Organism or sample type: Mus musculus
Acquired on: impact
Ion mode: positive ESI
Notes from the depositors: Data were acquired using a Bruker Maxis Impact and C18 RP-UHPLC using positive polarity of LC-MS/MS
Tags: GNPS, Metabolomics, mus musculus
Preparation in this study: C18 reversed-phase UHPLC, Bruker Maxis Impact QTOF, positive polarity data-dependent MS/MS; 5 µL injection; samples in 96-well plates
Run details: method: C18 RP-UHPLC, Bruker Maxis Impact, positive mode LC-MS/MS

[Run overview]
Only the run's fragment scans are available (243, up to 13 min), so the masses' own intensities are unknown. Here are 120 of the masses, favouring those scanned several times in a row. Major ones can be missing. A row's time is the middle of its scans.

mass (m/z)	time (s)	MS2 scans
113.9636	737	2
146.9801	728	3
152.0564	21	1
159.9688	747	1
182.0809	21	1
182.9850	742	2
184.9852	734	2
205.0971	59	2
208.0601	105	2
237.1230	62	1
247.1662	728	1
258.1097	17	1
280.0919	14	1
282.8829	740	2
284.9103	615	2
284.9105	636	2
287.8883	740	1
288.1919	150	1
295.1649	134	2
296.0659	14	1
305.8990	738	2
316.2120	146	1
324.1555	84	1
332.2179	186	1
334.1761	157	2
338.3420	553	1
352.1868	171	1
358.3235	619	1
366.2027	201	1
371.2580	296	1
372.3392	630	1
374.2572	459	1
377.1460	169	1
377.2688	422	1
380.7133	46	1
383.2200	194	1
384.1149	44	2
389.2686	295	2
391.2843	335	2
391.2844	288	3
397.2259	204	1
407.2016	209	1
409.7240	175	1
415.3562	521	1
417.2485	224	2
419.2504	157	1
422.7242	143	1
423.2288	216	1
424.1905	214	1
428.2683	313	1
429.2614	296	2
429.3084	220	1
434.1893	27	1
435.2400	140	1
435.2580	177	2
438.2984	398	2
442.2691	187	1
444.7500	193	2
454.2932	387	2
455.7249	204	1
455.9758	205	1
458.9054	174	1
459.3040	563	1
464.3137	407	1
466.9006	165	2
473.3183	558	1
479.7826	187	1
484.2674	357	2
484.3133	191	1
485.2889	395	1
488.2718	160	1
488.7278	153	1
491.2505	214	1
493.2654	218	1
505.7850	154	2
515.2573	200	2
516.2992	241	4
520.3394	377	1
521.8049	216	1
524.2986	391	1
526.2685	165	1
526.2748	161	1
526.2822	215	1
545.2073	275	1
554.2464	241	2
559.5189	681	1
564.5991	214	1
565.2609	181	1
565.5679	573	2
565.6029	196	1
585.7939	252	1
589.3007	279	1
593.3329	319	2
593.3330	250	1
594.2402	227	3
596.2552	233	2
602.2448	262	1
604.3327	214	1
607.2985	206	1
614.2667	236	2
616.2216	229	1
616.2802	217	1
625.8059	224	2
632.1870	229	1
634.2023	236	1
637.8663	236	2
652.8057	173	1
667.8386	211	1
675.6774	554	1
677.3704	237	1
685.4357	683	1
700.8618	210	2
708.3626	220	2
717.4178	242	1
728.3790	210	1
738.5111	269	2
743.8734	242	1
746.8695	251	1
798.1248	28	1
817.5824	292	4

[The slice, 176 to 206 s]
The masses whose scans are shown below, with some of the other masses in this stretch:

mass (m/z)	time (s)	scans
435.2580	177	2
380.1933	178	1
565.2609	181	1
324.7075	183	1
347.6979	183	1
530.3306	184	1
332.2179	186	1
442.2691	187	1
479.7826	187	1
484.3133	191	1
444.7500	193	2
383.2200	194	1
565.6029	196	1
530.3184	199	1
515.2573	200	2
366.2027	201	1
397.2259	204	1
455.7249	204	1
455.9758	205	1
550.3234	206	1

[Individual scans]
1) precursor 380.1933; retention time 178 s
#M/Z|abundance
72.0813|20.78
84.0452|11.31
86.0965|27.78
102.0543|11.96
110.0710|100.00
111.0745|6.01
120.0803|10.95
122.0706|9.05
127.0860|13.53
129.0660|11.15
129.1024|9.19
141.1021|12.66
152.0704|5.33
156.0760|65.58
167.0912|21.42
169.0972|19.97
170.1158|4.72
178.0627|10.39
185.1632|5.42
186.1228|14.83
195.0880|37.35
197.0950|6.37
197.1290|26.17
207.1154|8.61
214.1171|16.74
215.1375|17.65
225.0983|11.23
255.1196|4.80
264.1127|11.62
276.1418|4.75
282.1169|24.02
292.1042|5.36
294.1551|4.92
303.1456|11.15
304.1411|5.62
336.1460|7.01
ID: Fragments with one fitting formula: 169.0972 C8H13N2O2+, 156.0760 C6H10N3O2+, 152.0704 C8H10NO2+, 141.1021 C7H13N2O+, 129.1024 C6H13N2O+, 129.0660 C5H9N2O2+, 122.0706 C6H8N3+, 120.0803 C8H10N+, 110.0710 C5H8N3+, 102.0543 C4H8NO2+, 86.0965 C5H12N+, 72.0813 C4H10N+. Often a marker: 110.0710 (histidine immonium), 86.0965 (leucine or isoleucine immonium); isomers are possible. Tentative formulas, best first: C17H26N5O5+, score 0.28. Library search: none.

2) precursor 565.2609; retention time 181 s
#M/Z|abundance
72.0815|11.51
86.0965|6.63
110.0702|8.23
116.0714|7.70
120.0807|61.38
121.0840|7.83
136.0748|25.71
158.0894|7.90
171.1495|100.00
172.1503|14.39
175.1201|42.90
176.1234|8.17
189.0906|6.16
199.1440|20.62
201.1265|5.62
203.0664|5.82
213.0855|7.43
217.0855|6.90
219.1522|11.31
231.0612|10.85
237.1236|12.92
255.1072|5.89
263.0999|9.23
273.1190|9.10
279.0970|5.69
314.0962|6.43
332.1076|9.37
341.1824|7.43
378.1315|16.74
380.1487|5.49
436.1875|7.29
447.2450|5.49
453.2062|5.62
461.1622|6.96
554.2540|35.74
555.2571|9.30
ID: Fragments with one fitting formula: 171.1495 C9H19N2O+, 120.0807 C8H10N+, 86.0965 C5H12N+. Often a marker: 120.0807 (phenylalanine immonium); isomers are possible. No confident formula. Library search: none.

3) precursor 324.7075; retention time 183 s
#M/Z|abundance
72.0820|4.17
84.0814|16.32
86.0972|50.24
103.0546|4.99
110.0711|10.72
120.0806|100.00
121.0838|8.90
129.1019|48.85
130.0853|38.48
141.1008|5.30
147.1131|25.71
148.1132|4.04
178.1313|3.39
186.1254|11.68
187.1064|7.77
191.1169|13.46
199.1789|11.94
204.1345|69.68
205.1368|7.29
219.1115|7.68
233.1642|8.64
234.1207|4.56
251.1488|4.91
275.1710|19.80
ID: Fragments with one fitting formula: 120.0806 C8H10N+, 110.0711 C5H8N3+, 84.0814 C5H10N+. Often a marker: 120.0806 (phenylalanine immonium), 84.0814 (lysine or pipecolate immonium); isomers are possible. No confident formula. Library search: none.

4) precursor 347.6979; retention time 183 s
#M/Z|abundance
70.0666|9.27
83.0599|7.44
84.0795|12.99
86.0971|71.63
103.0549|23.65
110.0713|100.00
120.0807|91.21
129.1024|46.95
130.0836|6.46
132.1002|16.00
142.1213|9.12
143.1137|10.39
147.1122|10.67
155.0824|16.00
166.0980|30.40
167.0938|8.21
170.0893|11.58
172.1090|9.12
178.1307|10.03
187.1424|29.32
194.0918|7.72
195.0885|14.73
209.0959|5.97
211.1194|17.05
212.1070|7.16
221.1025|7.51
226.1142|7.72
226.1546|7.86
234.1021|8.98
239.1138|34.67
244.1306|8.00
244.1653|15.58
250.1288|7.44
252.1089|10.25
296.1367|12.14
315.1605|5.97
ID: Fragments with one fitting formula: 147.1122 C6H15N2O2+, 129.1024 C6H13N2O+, 120.0807 C8H10N+, 110.0713 C5H8N3+, 86.0971 C5H12N+, 83.0599 C4H7N2+. Often a marker: 120.0807 (phenylalanine immonium), 110.0713 (histidine immonium), 86.0971 (leucine or isoleucine immonium); isomers are possible. No confident formula. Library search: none.

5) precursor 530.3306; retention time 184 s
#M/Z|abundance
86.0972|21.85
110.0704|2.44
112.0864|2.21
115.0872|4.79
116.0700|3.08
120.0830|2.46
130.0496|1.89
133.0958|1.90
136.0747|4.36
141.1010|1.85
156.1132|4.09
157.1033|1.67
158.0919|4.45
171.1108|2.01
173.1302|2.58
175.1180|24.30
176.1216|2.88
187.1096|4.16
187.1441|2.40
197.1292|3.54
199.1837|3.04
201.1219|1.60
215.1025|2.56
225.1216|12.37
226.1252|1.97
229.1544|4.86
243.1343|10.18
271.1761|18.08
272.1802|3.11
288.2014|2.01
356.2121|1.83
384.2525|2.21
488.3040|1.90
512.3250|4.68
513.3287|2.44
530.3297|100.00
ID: Ion C23H44N7O7+, likely [M+H]+ of C23H43N7O7; structure open.
Peak assignments: 86.0972 C5H12N+; 110.0704 C5H8N3+; 112.0864 C5H10N3+; 115.0872 C5H11N2O+; 116.0700 C5H10NO2+; 130.0496 C5H8NO3+; 136.0747 C8H10NO+; 156.1132 C7H14N3O+; 158.0919 C6H12N3O2+; 175.1180 C6H15N4O2+; 187.1096 C11H13N3+•; 187.1441 C9H19N2O2+; 197.1292 C10H17N2O2+; 215.1025 C9H15N2O4+; 225.1216 C9H15N5O2+•; 229.1544 C11H21N2O3+; 271.1761 C12H23N4O3+; 288.2014 C12H26N5O3+; 356.2121 C12H30N5O7+; 513.3287 C23H43N7O6+•; 530.3297 precursor

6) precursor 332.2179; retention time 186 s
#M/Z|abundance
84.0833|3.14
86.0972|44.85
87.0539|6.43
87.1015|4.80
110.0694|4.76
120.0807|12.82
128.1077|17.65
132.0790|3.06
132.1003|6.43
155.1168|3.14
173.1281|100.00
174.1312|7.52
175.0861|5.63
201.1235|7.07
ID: Ion C15H30N3O5+, likely [M+H]+ of C15H29N3O5; structure open. A better scan would help confirm this.
Possible structures for C15H29N3O5 [M+H]+ (probability): Ile-Ser-Ile, CCC(C)C(N)C(=O)NC(CO)C(=O)NC(C(=O)O)C(C)CC, p=10%; Leu-Ser-Leu, CC(C)CC(N)C(=O)NC(CO)C(=O)NC(CC(C)C)C(=O)O, p=5%; Ile-Ser-Leu, CCC(C)C(N)C(=O)NC(CO)C(=O)NC(CC(C)C)C(=O)O, p=4%; Leu-Ser-Ile, CCC(C)C(NC(=O)C(CO)NC(=O)C(N)CC(C)C)C(=O)O, p=4%; not listed, p=77%
Peak assignments: 86.0972 C5H12N+; 120.0807 C8H10N+; 128.1077 C7H14NO+; 173.1281 C8H17N2O2+; 175.0861 C10H11N2O+; 201.1235 C9H17N2O3+

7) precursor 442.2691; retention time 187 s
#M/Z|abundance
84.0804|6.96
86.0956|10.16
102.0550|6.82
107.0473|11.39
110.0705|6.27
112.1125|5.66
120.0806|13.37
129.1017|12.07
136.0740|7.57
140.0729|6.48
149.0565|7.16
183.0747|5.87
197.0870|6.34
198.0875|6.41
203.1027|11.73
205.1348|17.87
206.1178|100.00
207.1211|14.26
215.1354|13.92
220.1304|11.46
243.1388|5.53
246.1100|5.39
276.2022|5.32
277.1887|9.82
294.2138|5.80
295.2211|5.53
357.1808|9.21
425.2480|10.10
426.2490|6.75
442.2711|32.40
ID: Ion C25H36N3O4+, likely [M+H]+ of C25H35N3O4; structure open. Class: Phenols.
Possible structures for C25H35N3O4 [M+H]+ (probability): NCCCCN(CCCNC(=O)CCc1ccc(O)cc1)C(=O)CCc1ccc(O)cc1 (in silico), p=13%; O=C(CCc1ccc(O)cc1)NCCCCNCCCNC(=O)CCc1ccc(O)cc1 (in silico), p=5%; not listed, p=82%
Peak assignments: 84.0804 C5H10N+; 86.0956 C5H12N+; 102.0550 C4H8NO2+; 107.0473 C5H5N3+•; 110.0705 C5H8N3+; 112.1125 C7H14N+; 120.0806 C8H10N+; 129.1017 C6H13N2O+; 149.0565 C4H9N2O4+; 198.0875 C8H12N3O3+; 203.1027 C8H15N2O4+; 206.1178 C12H16NO2+; 243.1388 C16H19O2+; 357.1808 C20H25N2O4+ (loss of C5H11N); 442.2711 precursor

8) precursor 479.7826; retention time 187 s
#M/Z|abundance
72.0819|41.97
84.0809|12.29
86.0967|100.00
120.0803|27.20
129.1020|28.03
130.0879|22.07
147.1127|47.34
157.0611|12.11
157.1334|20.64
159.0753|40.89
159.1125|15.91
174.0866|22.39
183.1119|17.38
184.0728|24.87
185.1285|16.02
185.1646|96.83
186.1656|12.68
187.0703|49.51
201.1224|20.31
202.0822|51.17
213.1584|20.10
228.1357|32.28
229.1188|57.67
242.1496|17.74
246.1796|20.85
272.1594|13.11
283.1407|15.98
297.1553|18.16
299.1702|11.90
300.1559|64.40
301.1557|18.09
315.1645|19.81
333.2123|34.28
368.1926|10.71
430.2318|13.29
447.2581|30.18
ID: Fragments with one fitting formula: 174.0866 C6H12N3O3+, 159.1125 C7H15N2O2+, 157.1334 C8H17N2O+, 147.1127 C6H15N2O2+, 129.1020 C6H13N2O+, 120.0803 C8H10N+, 86.0967 C5H12N+, 84.0809 C5H10N+. Often a marker: 120.0803 (phenylalanine immonium); isomers are possible. No confident formula. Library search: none.

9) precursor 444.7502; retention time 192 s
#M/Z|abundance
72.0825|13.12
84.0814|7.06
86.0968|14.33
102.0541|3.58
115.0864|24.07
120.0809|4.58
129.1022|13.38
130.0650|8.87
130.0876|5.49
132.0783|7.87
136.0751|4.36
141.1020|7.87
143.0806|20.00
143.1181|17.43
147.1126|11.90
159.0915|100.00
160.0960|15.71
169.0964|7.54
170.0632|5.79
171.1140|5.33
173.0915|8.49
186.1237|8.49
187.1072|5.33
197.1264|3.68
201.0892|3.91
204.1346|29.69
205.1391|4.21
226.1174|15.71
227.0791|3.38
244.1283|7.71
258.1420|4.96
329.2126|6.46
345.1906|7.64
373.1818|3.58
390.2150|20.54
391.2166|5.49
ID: Fragments with one fitting formula: 173.0915 C7H13N2O3+, 159.0915 C10H11N2+, 147.1126 C6H15N2O2+, 143.1181 C7H15N2O+, 143.0806 C6H11N2O2+, 141.1020 C7H13N2O+, 130.0650 C9H8N+, 129.1022 C6H13N2O+, 115.0864 C5H11N2O+, 86.0968 C5H12N+, 84.0814 C5H10N+. Often a marker: 159.0915 (tryptophan immonium); isomers are possible. No confident formula. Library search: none.

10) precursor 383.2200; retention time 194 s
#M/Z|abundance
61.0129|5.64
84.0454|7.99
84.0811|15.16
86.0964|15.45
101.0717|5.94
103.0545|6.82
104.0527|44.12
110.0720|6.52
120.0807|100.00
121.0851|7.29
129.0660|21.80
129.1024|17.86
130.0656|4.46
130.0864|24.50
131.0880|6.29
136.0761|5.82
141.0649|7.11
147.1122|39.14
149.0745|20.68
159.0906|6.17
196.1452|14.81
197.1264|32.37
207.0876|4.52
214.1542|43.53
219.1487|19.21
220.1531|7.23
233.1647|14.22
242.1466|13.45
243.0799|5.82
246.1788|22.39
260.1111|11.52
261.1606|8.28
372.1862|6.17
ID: Fragments with one fitting formula: 147.1122 C6H15N2O2+, 136.0761 C8H10NO+, 130.0864 C6H12NO2+, 129.1024 C6H13N2O+, 129.0660 C5H9N2O2+, 120.0807 C8H10N+, 103.0545 C8H7+, 86.0964 C5H12N+, 84.0811 C5H10N+. Often a marker: 120.0807 (phenylalanine immonium), 86.0964 (leucine or isoleucine immonium), 84.0811 (lysine or pipecolate immonium); isomers are possible. No confident formula. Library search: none.

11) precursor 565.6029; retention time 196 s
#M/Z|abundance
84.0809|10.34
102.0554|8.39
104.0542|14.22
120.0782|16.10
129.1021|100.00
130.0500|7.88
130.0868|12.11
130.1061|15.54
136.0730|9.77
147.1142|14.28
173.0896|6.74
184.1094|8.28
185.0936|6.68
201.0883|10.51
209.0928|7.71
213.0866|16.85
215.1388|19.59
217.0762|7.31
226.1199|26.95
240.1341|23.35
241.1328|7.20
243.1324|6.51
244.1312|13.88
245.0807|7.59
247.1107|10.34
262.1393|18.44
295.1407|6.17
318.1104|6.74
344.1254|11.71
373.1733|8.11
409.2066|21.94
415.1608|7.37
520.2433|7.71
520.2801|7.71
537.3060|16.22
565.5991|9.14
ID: Fragments with one fitting formula: 130.0868 C6H12NO2+, 130.0500 C5H8NO3+, 129.1021 C6H13N2O+, 102.0554 C4H8NO2+, 84.0809 C5H10N+. No confident formula. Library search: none.

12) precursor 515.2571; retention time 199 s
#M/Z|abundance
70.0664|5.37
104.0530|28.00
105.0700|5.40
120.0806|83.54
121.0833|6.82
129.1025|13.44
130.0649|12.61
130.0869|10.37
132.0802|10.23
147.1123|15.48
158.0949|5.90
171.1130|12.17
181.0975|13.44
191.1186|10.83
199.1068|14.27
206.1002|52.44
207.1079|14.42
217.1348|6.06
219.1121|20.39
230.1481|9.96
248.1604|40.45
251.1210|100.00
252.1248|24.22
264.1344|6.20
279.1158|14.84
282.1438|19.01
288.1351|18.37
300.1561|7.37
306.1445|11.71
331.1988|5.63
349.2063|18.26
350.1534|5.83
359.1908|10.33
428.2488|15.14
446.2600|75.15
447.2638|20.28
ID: Fragments with one fitting formula: 147.1123 C6H15N2O2+, 132.0802 C9H10N+, 130.0649 C9H8N+, 129.1025 C6H13N2O+, 120.0806 C8H10N+, 105.0700 C8H9+. Often a marker: 120.0806 (phenylalanine immonium); isomers are possible. Tentative formulas, best first: C28H39N2O5S+, score 0.44. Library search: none.

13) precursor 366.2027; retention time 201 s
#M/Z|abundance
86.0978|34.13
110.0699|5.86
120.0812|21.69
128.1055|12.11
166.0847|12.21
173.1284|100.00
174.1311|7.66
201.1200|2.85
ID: Ion C18H28N3O5+, likely [M+H]+ of C18H27N3O5; structure open. Class: Polypeptides. A better scan would help confirm this.
Possible structures for C18H27N3O5 [M+H]+ (probability): Leu-Ser-Phe, CC(C)CC(N)C(=O)NC(CO)C(=O)NC(Cc1ccccc1)C(=O)O, p=19%; Ile-Ser-Phe, CCC(C)C(N)C(=O)NC(CO)C(=O)NC(Cc1ccccc1)C(=O)O, p=8%; not listed, p=73%
Peak assignments: 120.0812 C8H10N+; 173.1284 C8H17N2O2+

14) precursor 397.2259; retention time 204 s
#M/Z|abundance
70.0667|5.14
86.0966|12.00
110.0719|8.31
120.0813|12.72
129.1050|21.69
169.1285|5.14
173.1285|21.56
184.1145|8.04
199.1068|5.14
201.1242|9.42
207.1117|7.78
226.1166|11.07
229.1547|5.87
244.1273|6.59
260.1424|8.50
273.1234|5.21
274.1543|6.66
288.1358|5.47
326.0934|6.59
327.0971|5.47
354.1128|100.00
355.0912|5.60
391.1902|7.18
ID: Fragments with one fitting formula: 173.1285 C8H17N2O2+, 120.0813 C8H10N+, 86.0966 C5H12N+. No confident formula. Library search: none.

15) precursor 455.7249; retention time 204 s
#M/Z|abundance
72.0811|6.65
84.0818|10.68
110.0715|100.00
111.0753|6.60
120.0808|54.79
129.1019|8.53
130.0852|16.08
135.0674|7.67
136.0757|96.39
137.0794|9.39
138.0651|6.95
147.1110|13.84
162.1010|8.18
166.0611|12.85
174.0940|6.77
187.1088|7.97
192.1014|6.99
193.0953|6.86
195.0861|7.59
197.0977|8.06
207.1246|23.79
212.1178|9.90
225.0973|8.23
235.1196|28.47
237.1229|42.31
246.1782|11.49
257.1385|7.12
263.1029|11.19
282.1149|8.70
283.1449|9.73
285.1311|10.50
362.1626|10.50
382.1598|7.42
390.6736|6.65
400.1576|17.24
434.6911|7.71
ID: Fragments with one fitting formula: 136.0757 C8H10NO+, 120.0808 C8H10N+, 72.0811 C4H10N+. Often a marker: 136.0757 (tyrosine immonium), 120.0808 (phenylalanine immonium); isomers are possible. No confident formula. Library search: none.

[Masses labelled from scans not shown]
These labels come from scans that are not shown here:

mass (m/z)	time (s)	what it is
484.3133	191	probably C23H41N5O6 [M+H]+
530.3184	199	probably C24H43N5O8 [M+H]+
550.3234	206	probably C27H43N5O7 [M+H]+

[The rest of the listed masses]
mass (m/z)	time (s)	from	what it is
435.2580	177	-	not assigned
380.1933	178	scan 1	not assigned
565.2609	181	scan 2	not assigned
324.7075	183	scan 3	not assigned
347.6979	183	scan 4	not assigned
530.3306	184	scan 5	probably C23H43N7O7 [M+H]+
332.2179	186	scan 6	probably C15H29N3O5 [M+H]+
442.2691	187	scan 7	probably C25H35N3O4 [M+H]+
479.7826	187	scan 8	not assigned
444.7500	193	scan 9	not assigned
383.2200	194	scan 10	not assigned
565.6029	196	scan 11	not assigned
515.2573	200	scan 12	not assigned
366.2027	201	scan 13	probably C18H27N3O5 [M+H]+
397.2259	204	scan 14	not assigned
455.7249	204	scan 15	not assigned
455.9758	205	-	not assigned